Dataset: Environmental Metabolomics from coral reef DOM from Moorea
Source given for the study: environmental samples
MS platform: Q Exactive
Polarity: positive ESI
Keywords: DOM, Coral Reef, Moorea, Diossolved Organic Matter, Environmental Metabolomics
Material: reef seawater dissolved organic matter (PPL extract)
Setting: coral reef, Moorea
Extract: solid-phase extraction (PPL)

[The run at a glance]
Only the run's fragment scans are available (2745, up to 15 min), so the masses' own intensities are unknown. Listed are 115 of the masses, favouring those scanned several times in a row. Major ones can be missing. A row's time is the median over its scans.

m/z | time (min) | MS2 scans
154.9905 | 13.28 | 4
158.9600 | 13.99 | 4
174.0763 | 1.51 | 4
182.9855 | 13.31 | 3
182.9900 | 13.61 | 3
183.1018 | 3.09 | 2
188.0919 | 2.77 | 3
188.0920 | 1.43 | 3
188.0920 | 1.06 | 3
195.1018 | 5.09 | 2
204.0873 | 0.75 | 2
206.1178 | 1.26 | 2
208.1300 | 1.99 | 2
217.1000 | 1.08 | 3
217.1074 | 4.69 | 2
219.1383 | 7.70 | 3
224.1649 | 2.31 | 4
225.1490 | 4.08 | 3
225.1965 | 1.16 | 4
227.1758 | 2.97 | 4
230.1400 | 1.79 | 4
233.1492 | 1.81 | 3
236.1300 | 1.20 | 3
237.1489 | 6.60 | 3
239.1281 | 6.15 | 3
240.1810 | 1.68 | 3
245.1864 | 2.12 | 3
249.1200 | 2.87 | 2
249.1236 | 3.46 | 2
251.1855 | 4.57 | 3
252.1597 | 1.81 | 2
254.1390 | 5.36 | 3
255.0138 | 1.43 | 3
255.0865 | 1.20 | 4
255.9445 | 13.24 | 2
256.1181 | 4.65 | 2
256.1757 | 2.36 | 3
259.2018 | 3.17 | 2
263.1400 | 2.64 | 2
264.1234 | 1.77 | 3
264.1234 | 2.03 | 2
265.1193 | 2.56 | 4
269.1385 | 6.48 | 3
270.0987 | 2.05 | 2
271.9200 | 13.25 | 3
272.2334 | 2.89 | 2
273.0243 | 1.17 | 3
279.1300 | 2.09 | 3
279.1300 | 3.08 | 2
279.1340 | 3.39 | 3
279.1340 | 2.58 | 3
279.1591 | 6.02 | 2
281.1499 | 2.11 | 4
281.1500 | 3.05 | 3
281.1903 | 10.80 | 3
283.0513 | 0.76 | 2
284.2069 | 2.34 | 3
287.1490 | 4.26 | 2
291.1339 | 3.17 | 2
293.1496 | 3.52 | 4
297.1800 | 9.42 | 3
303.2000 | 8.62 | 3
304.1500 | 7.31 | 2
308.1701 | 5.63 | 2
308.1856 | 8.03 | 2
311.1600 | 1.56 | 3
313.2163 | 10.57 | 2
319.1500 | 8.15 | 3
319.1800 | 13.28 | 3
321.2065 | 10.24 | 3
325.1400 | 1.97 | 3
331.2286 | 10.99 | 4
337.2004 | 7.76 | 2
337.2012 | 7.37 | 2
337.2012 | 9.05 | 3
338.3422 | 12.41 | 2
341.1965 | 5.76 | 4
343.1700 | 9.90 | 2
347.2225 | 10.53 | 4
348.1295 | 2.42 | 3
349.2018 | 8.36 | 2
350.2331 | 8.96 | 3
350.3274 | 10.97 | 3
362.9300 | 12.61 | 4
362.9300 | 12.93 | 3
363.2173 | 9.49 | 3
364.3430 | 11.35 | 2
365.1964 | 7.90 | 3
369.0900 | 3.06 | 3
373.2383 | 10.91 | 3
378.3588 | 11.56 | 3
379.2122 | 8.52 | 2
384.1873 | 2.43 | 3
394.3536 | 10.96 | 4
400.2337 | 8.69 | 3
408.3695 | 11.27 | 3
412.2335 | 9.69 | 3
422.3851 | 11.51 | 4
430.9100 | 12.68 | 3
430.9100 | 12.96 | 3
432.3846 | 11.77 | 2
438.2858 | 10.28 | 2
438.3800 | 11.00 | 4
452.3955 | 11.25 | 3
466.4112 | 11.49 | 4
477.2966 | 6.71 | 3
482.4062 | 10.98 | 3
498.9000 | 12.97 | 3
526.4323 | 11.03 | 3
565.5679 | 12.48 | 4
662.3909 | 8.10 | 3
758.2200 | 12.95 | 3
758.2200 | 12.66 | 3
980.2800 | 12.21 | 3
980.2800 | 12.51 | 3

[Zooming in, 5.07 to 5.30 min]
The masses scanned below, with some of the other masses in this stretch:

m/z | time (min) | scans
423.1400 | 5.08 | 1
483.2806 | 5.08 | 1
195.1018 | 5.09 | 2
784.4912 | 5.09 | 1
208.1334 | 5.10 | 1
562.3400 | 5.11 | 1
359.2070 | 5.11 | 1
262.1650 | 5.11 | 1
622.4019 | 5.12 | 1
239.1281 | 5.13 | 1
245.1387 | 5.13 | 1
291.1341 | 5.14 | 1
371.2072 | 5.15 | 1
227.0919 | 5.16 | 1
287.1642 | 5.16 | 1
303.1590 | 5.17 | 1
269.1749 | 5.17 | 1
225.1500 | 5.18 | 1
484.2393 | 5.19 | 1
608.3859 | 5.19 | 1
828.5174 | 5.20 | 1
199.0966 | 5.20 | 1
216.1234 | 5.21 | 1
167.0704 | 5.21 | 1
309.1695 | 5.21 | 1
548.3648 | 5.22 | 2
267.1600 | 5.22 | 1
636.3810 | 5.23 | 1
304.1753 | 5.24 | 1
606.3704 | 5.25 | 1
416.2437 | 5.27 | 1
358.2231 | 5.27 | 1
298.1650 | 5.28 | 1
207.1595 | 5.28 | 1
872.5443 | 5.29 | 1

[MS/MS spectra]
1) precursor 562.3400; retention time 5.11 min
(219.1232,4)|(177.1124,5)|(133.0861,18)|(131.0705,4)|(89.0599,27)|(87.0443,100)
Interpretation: By mass alone: 133.0861 C6H13O3+, 89.0599 C4H9O2+, 87.0443 C4H7O2+. Candidate ion formulas, none certain: C28H52NO8S+, score 0.23.

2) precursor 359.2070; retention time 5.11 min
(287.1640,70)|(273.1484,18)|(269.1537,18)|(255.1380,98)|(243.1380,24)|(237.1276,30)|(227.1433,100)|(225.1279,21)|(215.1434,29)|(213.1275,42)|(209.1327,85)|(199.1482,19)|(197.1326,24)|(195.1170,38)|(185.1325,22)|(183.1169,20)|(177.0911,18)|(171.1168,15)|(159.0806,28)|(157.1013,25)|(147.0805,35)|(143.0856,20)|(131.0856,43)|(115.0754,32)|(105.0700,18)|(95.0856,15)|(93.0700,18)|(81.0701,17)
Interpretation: Tentative composition C18H31O7+.
Peak formulas, by exact mass:
  81.0701 C6H9+
  93.0700 C7H9+
  95.0856 C7H11+
  105.0700 C8H9+
  115.0754 C6H11O2+
  143.0856 C11H11+
  147.0805 C10H11O+
  157.1013 C12H13+
  159.0806 C11H11O+
  171.1168 C13H15+
  177.0911 C11H13O2+
  183.1169 C14H15+
  185.1325 C14H17+
  195.1170 C15H15+
  197.1326 C15H17+
  199.1482 C15H19+
  209.1327 C16H17+
  213.1275 C15H17O+
  215.1434 C15H19O+
  225.1279 C16H17O+
  227.1433 C16H19O+
  243.1380 C16H19O2+
  255.1380 C17H19O2+
  269.1537 C18H21O2+
  273.1484 C17H21O3+
  287.1640 C18H23O3+

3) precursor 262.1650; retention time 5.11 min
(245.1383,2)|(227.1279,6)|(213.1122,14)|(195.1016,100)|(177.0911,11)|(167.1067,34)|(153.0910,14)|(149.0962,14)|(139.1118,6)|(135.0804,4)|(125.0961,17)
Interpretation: Composition C12H24NO5+; not identified further.
Peak formulas, by exact mass:
  125.0961 C8H13O+
  135.0804 C9H11O+
  139.1118 C9H15O+
  149.0962 C10H13O+
  153.0910 C9H13O2+
  167.1067 C10H15O2+
  177.0911 C11H13O2+
  195.1016 C11H15O3+
  213.1122 C11H17O4+
  227.1279 C12H19O4+ loss of H2O + NH3

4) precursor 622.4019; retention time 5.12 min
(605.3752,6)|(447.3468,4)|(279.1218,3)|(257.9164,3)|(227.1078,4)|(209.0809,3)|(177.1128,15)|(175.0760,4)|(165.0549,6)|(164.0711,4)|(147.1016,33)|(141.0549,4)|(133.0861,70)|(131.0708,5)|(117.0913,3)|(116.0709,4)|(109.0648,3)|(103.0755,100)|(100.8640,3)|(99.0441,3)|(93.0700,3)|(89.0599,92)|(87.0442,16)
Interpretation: Tentatively COCCOCCOCCOCCOCCOCCOCCOCCOCCOCCOCCOCCOCCO (C27H56O14, [M+NH4]+).
Peak formulas, by exact mass:
  87.0442 C4H7O2+
  89.0599 C4H9O2+
  103.0755 C5H11O2+
  131.0708 C6H11O3+
  133.0861 C6H13O3+
  147.1016 C7H15O3+
  165.0549 C9H9O3+
  177.1128 C8H17O4+
  605.3752 C27H57O14+ loss of NH3
Possible structures for C27H56O14 [M+NH4]+ (probability):
  63% COCCOCCOCCOCCOCCOCCOCCOCCOCCOCCOCCOCCOCCO
  37% none of these

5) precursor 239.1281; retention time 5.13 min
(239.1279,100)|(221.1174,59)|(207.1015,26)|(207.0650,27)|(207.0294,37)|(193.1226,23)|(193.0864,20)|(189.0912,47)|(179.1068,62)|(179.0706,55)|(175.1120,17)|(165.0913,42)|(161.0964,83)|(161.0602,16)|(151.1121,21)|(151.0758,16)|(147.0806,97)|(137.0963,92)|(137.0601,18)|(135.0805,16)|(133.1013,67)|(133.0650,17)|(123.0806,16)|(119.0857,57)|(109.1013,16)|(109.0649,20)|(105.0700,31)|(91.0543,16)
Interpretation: Composition C13H19O4+; not identified further.
Peak formulas, by exact mass:
  91.0543 C7H7+
  105.0700 C8H9+
  109.0649 C7H9O+
  109.1013 C8H13+
  119.0857 C9H11+
  123.0806 C8H11O+
  133.0650 C9H9O+
  133.1013 C10H13+
  135.0805 C9H11O+
  137.0601 C8H9O2+
  137.0963 C9H13O+
  147.0806 C10H11O+ loss of C3H8O3
  151.0758 C9H11O2+ loss of C4H8O2
  151.1121 C10H15O+ loss of C3H4O3
  161.0602 C10H9O2+
  161.0964 C11H13O+ loss of C2H6O3
  165.0913 C10H13O2+ loss of C3H6O2
  175.1120 C12H15O+ loss of CH2O2 + H2O
  179.0706 C10H11O3+ loss of C3H8O
  179.1068 C11H15O2+ loss of C2H4O2
  189.0912 C12H13O2+
  193.0864 C11H13O3+ loss of C2H6O
  193.1226 C12H17O2+ loss of CH2O2
  207.1015 C12H15O3+ loss of CH4O
  221.1174 C13H17O3+ loss of H2O
  239.1279 C13H19O4+ precursor

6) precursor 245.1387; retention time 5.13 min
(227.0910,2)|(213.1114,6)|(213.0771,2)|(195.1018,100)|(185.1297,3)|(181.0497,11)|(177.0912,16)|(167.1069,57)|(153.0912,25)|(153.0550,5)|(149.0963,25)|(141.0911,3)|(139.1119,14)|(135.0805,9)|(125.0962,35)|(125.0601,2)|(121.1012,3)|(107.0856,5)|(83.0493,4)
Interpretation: Ion C12H21O5+, likely [M+H]+ of C12H20O5; structure open.
Peak formulas, by exact mass:
  107.0856 C8H11+
  125.0962 C8H13O+
  135.0805 C9H11O+
  139.1119 C9H15O+
  149.0963 C10H13O+
  153.0912 C9H13O2+ loss of C3H8O3
  167.1069 C10H15O2+ loss of C2H6O3
  177.0912 C11H13O2+
  195.1018 C11H15O3+

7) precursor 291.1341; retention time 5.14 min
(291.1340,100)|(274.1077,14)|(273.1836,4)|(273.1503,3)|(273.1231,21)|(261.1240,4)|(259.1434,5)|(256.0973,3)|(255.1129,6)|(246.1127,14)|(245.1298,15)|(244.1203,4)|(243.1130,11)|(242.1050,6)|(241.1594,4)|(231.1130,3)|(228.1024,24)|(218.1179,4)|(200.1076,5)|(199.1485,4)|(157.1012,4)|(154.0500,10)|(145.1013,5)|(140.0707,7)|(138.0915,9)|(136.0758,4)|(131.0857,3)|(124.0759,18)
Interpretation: Composition C15H19N2O4+; not identified further.
Peak formulas, by exact mass:
  124.0759 C7H10NO+
  136.0758 C8H10NO+
  138.0915 C8H12NO+
  140.0707 C7H10NO2+
  154.0500 C7H8NO3+
  157.1012 C12H13+
  200.1076 C13H14NO+ loss of C2H5NO3
  218.1179 C13H16NO2+ loss of C2H3NO2
  228.1024 C14H14NO2+ loss of CH5NO2
  231.1130 C13H15N2O2+ loss of C2H4O2
  242.1050 C14H14N2O2+•
  243.1130 C14H15N2O2+ loss of CH4O2
  244.1203 C14H16N2O2+•
  246.1127 C14H16NO3+ loss of CH3NO
  255.1129 C15H15N2O2+ loss of 2 H2O
  256.0973 C15H14NO3+ loss of H2O + NH3
  261.1240 C14H17N2O3+ loss of CH2O
  273.1231 C15H17N2O3+ loss of H2O
  274.1077 C15H16NO4+ loss of NH3
  291.1340 C15H19N2O4+ precursor

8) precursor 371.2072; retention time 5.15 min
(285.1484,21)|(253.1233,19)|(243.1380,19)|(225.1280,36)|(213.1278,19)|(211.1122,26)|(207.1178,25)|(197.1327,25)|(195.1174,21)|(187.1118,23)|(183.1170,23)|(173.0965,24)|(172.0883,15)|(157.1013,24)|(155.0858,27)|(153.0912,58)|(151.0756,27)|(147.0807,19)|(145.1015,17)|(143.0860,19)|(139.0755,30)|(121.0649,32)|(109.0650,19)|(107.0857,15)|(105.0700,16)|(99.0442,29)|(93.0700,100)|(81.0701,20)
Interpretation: Tentative composition C19H31O7+.
Peak formulas, by exact mass:
  81.0701 C6H9+
  93.0700 C7H9+
  99.0442 C5H7O2+
  105.0700 C8H9+
  107.0857 C8H11+
  109.0650 C7H9O+
  121.0649 C8H9O+
  139.0755 C8H11O2+
  143.0860 C11H11+
  147.0807 C10H11O+
  151.0756 C9H11O2+
  153.0912 C9H13O2+
  155.0858 C12H11+
  157.1013 C12H13+
  172.0883 C12H12O+•
  173.0965 C12H13O+
  183.1170 C14H15+
  187.1118 C13H15O+
  195.1174 C15H15+
  197.1327 C15H17+
  207.1178 C16H15+
  225.1280 C16H17O+
  243.1380 C16H19O2+
  253.1233 C17H17O2+
  285.1484 C18H21O3+

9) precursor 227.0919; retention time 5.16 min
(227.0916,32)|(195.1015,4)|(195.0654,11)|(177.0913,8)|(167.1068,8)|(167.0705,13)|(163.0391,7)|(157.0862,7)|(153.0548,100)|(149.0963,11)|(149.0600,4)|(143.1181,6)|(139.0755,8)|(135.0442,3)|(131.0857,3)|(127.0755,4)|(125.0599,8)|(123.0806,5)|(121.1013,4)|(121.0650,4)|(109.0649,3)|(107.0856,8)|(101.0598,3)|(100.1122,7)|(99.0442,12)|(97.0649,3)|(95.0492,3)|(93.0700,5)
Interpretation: Ion C11H15O5+, likely [M+H]+ of C11H14O5; structure open.
Peak formulas, by exact mass:
  93.0700 C7H9+
  99.0442 C5H7O2+
  107.0856 C8H11+
  123.0806 C8H11O+
  125.0599 C7H9O2+
  127.0755 C7H11O2+
  139.0755 C8H11O2+ loss of C3H4O3
  149.0963 C10H13O+ loss of CH2O4
  153.0548 C8H9O3+ loss of C3H6O2
  157.0862 C8H13O3+ loss of C3H2O2
  163.0391 C9H7O3+
  167.0705 C9H11O3+ loss of C2H4O2
  195.0654 C10H11O4+ loss of CH4O
  227.0916 C11H15O5+ precursor

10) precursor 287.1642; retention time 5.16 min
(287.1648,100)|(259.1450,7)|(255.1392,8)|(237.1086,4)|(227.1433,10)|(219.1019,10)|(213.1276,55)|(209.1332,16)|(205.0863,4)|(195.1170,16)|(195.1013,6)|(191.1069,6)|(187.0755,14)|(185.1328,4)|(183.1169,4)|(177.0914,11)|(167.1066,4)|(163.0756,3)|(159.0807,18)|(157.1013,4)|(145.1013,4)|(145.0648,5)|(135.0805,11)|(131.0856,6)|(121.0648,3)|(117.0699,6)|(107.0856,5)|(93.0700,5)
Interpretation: Tentative composition C18H23O3+. This scan alone may not settle the call.
Peak formulas, by exact mass:
  93.0700 C7H9+
  107.0856 C8H11+
  117.0699 C9H9+
  121.0648 C8H9O+
  135.0805 C9H11O+
  145.0648 C10H9O+
  157.1013 C12H13+
  159.0807 C11H11O+
  163.0756 C10H11O2+
  167.1066 C10H15O2+
  177.0914 C11H13O2+
  183.1169 C14H15+
  185.1328 C14H17+
  187.0755 C12H11O2+
  191.1069 C12H15O2+ loss of C6H8O
  195.1013 C11H15O3+ loss of C7H8
  195.1170 C15H15+ loss of C3H8O3
  205.0863 C12H13O3+ loss of C6H10
  209.1332 C16H17+ loss of C2H6O3
  213.1276 C15H17O+ loss of C3H6O2
  219.1019 C13H15O3+ loss of C5H8
  227.1433 C16H19O+ loss of C2H4O2
  255.1392 C17H19O2+ loss of CH4O
  287.1648 C18H23O3+ precursor

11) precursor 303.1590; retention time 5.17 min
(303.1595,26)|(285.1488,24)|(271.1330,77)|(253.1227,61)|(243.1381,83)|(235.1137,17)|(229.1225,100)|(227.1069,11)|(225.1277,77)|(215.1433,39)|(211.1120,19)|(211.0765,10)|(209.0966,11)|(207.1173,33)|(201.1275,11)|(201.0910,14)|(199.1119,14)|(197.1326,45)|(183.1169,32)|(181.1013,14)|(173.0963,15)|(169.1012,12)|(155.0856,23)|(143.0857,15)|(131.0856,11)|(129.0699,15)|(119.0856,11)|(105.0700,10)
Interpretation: Composition C18H23O4+; not identified further.
Peak formulas, by exact mass:
  105.0700 C8H9+
  119.0856 C9H11+
  129.0699 C10H9+
  143.0857 C11H11+
  155.0856 C12H11+
  169.1012 C13H13+
  173.0963 C12H13O+
  181.1013 C14H13+
  183.1169 C14H15+
  197.1326 C15H17+
  199.1119 C14H15O+
  201.0910 C13H13O2+
  201.1275 C14H17O+
  207.1173 C16H15+
  209.0966 C15H13O+
  211.1120 C15H15O+ loss of C3H8O3
  215.1433 C15H19O+ loss of C3H4O3
  225.1277 C16H17O+ loss of C2H6O3
  227.1069 C15H15O2+ loss of C3H8O2
  229.1225 C15H17O2+ loss of C3H6O2
  243.1381 C16H19O2+ loss of C2H4O2
  253.1227 C17H17O2+
  271.1330 C17H19O3+ loss of CH4O
  285.1488 C18H21O3+ loss of H2O
  303.1595 C18H23O4+ precursor

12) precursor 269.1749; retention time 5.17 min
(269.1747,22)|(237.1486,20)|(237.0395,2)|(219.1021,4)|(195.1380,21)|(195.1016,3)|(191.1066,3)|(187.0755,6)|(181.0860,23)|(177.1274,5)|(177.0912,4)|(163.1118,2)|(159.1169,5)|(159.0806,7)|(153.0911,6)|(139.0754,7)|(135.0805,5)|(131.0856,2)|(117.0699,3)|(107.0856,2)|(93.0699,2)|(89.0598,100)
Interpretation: Ion C15H25O4+, likely [M+H]+ of C15H24O4; structure open.
Peak formulas, by exact mass:
  135.0805 C9H11O+
  139.0754 C8H11O2+
  153.0911 C9H13O2+
  159.1169 C12H15+
  177.1274 C12H17O+ loss of C3H8O3
  181.0860 C10H13O3+ loss of C5H12O
  195.1380 C12H19O2+ loss of C3H6O2
  237.1486 C14H21O3+ loss of CH4O
  269.1747 C15H25O4+ precursor

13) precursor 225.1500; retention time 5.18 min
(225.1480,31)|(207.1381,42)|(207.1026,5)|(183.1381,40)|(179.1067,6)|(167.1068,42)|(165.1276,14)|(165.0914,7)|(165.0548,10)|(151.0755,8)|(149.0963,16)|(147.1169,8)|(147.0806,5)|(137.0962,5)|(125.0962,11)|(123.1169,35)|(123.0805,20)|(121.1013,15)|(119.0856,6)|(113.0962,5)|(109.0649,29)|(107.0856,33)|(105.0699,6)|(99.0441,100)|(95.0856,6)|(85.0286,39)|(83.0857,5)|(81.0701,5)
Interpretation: Neutral losses: C2H4O2 to 165.1276. By mass alone: 167.1068 C10H15O2+, 165.1276 C11H17O+, 165.0914 C10H13O2+, 151.0755 C9H11O2+, 149.0963 C10H13O+, 147.1169 C11H15+, 137.0962 C9H13O+, 125.0962 C8H13O+, 123.1169 C9H15+, 123.0805 C8H11O+, 121.1013 C9H13+, 119.0856 C9H11+, 113.0962 C7H13O+, 109.0649 C7H9O+, 107.0856 C8H11+, 105.0699 C8H9+, 99.0441 C5H7O2+, 95.0856 C7H11+, 85.0286 C4H5O2+, 83.0857 C6H11+.

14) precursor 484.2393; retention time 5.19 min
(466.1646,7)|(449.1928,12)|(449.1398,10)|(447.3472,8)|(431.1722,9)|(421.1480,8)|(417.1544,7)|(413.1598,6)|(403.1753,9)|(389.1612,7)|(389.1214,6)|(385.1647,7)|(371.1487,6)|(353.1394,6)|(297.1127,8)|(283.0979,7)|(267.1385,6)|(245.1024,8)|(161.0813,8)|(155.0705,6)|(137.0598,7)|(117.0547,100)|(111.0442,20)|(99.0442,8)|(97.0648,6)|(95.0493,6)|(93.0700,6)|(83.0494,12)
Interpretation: Tentative composition C20H38NO12+.
Peak formulas, by exact mass:
  83.0494 C5H7O+
  93.0700 C7H9+
  95.0493 C6H7O+
  97.0648 C6H9O+
  99.0442 C5H7O2+
  111.0442 C6H7O2+
  117.0547 C5H9O3+
  137.0598 C8H9O2+
  155.0705 C8H11O3+
  161.0813 C7H13O4+
  245.1024 C11H17O6+

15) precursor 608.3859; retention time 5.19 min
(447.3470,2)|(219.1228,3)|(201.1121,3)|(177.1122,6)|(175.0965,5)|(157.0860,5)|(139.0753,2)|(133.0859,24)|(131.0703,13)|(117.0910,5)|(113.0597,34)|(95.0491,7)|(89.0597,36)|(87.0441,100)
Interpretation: [M+NH4]+ of C26H54O14, probably HO-PEG13-OH, OCCOCCOCCOCCOCCOCCOCCOCCOCCOCCOCCOCCOCCO.
Peak formulas, by exact mass:
  87.0441 C4H7O2+
  89.0597 C4H9O2+ from *CCOCCO
  95.0491 C6H7O+
  113.0597 C6H9O2+
  117.0910 C6H13O2+
  131.0703 C6H11O3+
  133.0859 C6H13O3+ from *CCOCCOCCO
  157.0860 C8H13O3+
  175.0965 C8H15O4+
  177.1122 C8H17O4+ from *CCOCCOCCOCCO
Possible structures for C26H54O14 [M+NH4]+ (probability):
  79% HO-PEG13-OH, OCCOCCOCCOCCOCCOCCOCCOCCOCCOCCOCCOCCOCCO
  21% none of these

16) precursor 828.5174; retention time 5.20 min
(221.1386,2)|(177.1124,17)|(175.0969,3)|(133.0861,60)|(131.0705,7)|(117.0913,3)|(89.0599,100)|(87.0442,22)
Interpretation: [M+NH4]+ of C36H74O19, probably OCCOCCOCCOCCOCCOCCOCCOCCOCCOCCOCCOCCOCCOCCOCCOCCOCCOCCO.
Peak formulas, by exact mass:
  87.0442 C4H7O2+
  89.0599 C4H9O2+ from *CCOCCO
  131.0705 C6H11O3+
  133.0861 C6H13O3+ from *CCOCCOCCO
  177.1124 C8H17O4+ from *CCOCCOCCOCCO
Possible structures for C36H74O19 [M+NH4]+ (probability):
  70% OCCOCCOCCOCCOCCOCCOCCOCCOCCOCCOCCOCCOCCOCCOCCOCCOCCOCCO
  30% none of these

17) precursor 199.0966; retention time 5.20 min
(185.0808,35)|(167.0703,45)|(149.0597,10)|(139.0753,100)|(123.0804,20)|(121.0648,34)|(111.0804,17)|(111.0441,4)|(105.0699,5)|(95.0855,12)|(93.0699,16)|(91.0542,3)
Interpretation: Composition C10H15O4+; not identified further.
Peak formulas, by exact mass:
  93.0699 C7H9+
  95.0855 C7H11+
  105.0699 C8H9+ loss of C2H6O4
  111.0804 C7H11O+ loss of C3H4O3
  121.0648 C8H9O+ loss of C2H6O3
  123.0804 C8H11O+ loss of C2H4O3
  139.0753 C8H11O2+ loss of C2H4O2
  149.0597 C9H9O2+
  167.0703 C9H11O3+ loss of CH4O
  185.0808 C9H13O4+ loss of CH2

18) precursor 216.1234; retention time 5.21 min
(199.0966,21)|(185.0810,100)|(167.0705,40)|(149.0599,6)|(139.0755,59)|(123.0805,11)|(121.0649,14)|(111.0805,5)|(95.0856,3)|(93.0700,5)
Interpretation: Composition C10H18NO4+; not identified further.
Peak formulas, by exact mass:
  93.0700 C7H9+
  111.0805 C7H11O+
  121.0649 C8H9O+
  123.0805 C8H11O+ loss of C2H7NO3
  139.0755 C8H11O2+ loss of C2H7NO2
  149.0599 C9H9O2+
  167.0705 C9H11O3+
  185.0810 C9H13O4+ loss of CH5N
  199.0966 C10H15O4+ loss of NH3

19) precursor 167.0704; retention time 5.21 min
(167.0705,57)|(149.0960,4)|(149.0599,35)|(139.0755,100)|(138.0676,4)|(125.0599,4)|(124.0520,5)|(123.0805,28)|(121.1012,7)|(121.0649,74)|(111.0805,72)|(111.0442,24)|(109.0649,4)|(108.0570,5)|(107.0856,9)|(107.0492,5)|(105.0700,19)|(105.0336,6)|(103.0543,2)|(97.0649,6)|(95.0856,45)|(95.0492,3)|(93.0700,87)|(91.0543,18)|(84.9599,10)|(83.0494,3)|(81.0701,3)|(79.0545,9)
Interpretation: Level 3: related to the [M+H-H2O]+ ion of Caffeic acid, O=C(O)C=Cc1ccc(O)c(O)c1, with +H4 (+4.0313 Da). 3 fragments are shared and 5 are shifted. Ion formula C9H11O3+. The scaffold is a hypothesis.
Peak formulas, by exact mass:
  79.0545 C6H7+ loss of C3H4O3
  91.0543 C7H7+ loss of C2H4O3
  93.0700 C7H9+ loss of C2H2O3
  95.0492 C6H7O+ loss of C3H4O2
  95.0856 C7H11+ loss of C2O3
  107.0492 C7H7O+ loss of C2H4O2
  111.0805 C7H11O+ loss of C2O2
  121.0649 C8H9O+ loss of CH2O2
  139.0755 C8H11O2+ loss of CO
  149.0599 C9H9O2+ loss of H2O
  167.0705 C9H11O3+ precursor

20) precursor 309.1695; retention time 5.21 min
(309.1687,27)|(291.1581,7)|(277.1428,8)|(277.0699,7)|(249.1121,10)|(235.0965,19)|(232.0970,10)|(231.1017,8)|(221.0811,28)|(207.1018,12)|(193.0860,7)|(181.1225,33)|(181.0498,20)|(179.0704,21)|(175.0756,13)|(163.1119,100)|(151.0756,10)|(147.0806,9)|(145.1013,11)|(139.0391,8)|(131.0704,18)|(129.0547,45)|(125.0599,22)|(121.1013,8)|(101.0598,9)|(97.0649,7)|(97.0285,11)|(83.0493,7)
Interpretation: Ion C17H25O5+, likely [M+H]+ of C17H24O5; structure open.
Peak formulas, by exact mass:
  83.0493 C5H7O+
  97.0285 C5H5O2+
  97.0649 C6H9O+
  101.0598 C5H9O2+
  121.1013 C9H13+
  125.0599 C7H9O2+
  129.0547 C6H9O3+
  131.0704 C6H11O3+
  139.0391 C7H7O3+
  147.0806 C10H11O+
  151.0756 C9H11O2+
  163.1119 C11H15O+
  175.0756 C11H11O2+
  179.0704 C10H11O3+
  181.0498 C9H9O4+
  181.1225 C11H17O2+
  193.0860 C11H13O3+
  207.1018 C12H15O3+
  221.0811 C12H13O4+ loss of C5H12O
  231.1017 C14H15O3+
  235.0965 C13H15O4+ loss of C4H10O
  249.1121 C14H17O4+ loss of C3H8O
  277.1428 C16H21O4+ loss of CH4O
  309.1687 C17H25O5+ precursor

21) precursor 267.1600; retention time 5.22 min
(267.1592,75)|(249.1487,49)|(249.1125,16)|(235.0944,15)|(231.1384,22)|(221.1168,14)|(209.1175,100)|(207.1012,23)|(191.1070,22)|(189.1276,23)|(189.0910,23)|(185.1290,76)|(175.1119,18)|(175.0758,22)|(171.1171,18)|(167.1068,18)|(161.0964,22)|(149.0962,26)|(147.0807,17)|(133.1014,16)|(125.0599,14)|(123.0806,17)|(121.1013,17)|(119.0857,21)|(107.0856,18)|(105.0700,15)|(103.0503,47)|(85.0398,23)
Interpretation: Composition C15H23O4+; not identified further.
Peak formulas, by exact mass:
  105.0700 C8H9+
  107.0856 C8H11+
  119.0857 C9H11+
  121.1013 C9H13+
  123.0806 C8H11O+
  125.0599 C7H9O2+
  133.1014 C10H13+
  147.0807 C10H11O+
  149.0962 C10H13O+
  161.0964 C11H13O+
  167.1068 C10H15O2+
  171.1171 C13H15+
  175.1119 C12H15O+ loss of C3H8O3
  189.0910 C12H13O2+
  189.1276 C13H17O+ loss of C2H6O3
  191.1070 C12H15O2+ loss of C3H8O2
  207.1012 C12H15O3+ loss of C3H8O
  209.1175 C12H17O3+ loss of C3H6O
  221.1168 C13H17O3+ loss of C2H6O
  231.1384 C15H19O2+ loss of 2 H2O
  249.1487 C15H21O3+ loss of H2O
  267.1592 C15H23O4+ precursor

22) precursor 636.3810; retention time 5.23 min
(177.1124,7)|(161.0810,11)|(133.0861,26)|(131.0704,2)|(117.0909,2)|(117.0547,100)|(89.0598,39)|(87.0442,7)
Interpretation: [M+NH4]+ of C27H54O15, probably COC(=O)COCCOCCOCCOCCOCCOCCOCCOCCOCCOCCOCCOCCO. Likely class: Carboxylic acids and derivatives.
Peak formulas, by exact mass:
  87.0442 C4H7O2+
  89.0598 C4H9O2+ from *CCOCCO
  117.0547 C5H9O3+
  133.0861 C6H13O3+ from *CCOCCOCCO
  161.0810 C7H13O4+
  177.1124 C8H17O4+ from *CCOCCOCCOCCO
Possible structures for C27H54O15 [M+NH4]+ (probability):
  74% COC(=O)COCCOCCOCCOCCOCCOCCOCCOCCOCCOCCOCCOCCO
  6% O=C(O)CCOCCOCCOCCOCCOCCOCCOCCOCCOCCOCCOCCOCCO
  20% none of these

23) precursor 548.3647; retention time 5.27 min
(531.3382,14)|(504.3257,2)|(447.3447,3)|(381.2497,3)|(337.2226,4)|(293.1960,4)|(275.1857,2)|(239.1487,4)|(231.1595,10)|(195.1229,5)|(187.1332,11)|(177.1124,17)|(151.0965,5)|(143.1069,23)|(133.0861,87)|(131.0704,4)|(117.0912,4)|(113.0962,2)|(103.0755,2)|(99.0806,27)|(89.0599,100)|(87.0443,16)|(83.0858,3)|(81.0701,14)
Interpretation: Ion C24H54NO12+, likely [M+NH4]+ of C24H50O12; structure open.
Peak formulas, by exact mass:
  81.0701 C6H9+
  87.0443 C4H7O2+
  89.0599 C4H9O2+
  99.0806 C6H11O+
  133.0861 C6H13O3+
  143.1069 C8H15O2+
  151.0965 C6H15O4+
  177.1124 C8H17O4+
  187.1332 C10H19O3+
  195.1229 C8H19O5+
  231.1595 C12H23O4+
  531.3382 C24H51O12+ loss of NH3

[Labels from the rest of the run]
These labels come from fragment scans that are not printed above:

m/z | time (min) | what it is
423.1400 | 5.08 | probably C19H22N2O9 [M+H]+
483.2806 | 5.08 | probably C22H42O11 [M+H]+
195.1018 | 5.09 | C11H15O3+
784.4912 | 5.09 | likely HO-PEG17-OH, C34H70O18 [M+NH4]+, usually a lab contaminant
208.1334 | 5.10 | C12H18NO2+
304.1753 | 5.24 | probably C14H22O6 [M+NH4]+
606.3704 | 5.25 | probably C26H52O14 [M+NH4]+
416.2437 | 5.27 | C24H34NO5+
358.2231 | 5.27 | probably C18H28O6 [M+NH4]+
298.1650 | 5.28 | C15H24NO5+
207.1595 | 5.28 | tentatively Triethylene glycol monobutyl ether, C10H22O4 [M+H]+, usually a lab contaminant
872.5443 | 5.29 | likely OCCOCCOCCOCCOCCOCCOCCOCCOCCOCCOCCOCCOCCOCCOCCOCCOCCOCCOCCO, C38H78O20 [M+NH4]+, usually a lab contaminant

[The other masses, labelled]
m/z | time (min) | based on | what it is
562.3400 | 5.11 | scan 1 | unassigned
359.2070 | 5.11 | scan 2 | tentatively C18H31O7+
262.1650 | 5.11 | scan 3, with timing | probably [M+NH4]+ of the molecule that gives 245.1387 (C12H20O5)
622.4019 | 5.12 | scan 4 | tentatively COCCOCCOCCOCCOCCOCCOCCOCCOCCOCCOCCOCCOCCO, C27H56O14 [M+NH4]+, usually a lab contaminant
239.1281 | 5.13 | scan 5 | C13H19O4+
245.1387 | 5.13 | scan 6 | probably C12H20O5 [M+H]+
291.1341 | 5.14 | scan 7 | C15H19N2O4+
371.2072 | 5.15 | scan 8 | tentatively C19H31O7+
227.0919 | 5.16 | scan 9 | probably C11H14O5 [M+H]+
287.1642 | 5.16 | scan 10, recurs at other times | tentatively C18H23O3+ (perhaps background, or a peak's tail)
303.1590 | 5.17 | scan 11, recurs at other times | C18H23O4+ (perhaps background, or a peak's tail)
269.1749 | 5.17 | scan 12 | probably C15H24O4 [M+H]+
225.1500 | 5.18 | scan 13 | unassigned
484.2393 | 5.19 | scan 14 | tentatively C20H38NO12+
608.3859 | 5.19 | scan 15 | likely HO-PEG13-OH, C26H54O14 [M+NH4]+, usually a lab contaminant
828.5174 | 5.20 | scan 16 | likely OCCOCCOCCOCCOCCOCCOCCOCCOCCOCCOCCOCCOCCOCCOCCOCCOCCOCCO, C36H74O19 [M+NH4]+, usually a lab contaminant
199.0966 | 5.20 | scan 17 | C10H15O4+
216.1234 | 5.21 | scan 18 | C10H18NO4+
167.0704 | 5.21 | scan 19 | C9H11O3+
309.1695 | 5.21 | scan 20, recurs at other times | probably C17H24O5 [M+H]+ (perhaps background, or a peak's tail)
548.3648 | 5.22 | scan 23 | probably C24H50O12 [M+NH4]+, in a PEG-type series, so probably a contaminant
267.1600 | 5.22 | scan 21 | C15H23O4+
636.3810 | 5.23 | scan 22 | likely COC(=O)COCCOCCOCCOCCOCCOCCOCCOCCOCCOCCOCCOCCO, C27H54O15 [M+NH4]+, usually a lab contaminant

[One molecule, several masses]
- At 5.13 min, 2 masses probably come from one molecule, C12H20O5: 245.1387 [M+H]+ and 262.1650 [M+NH4]+.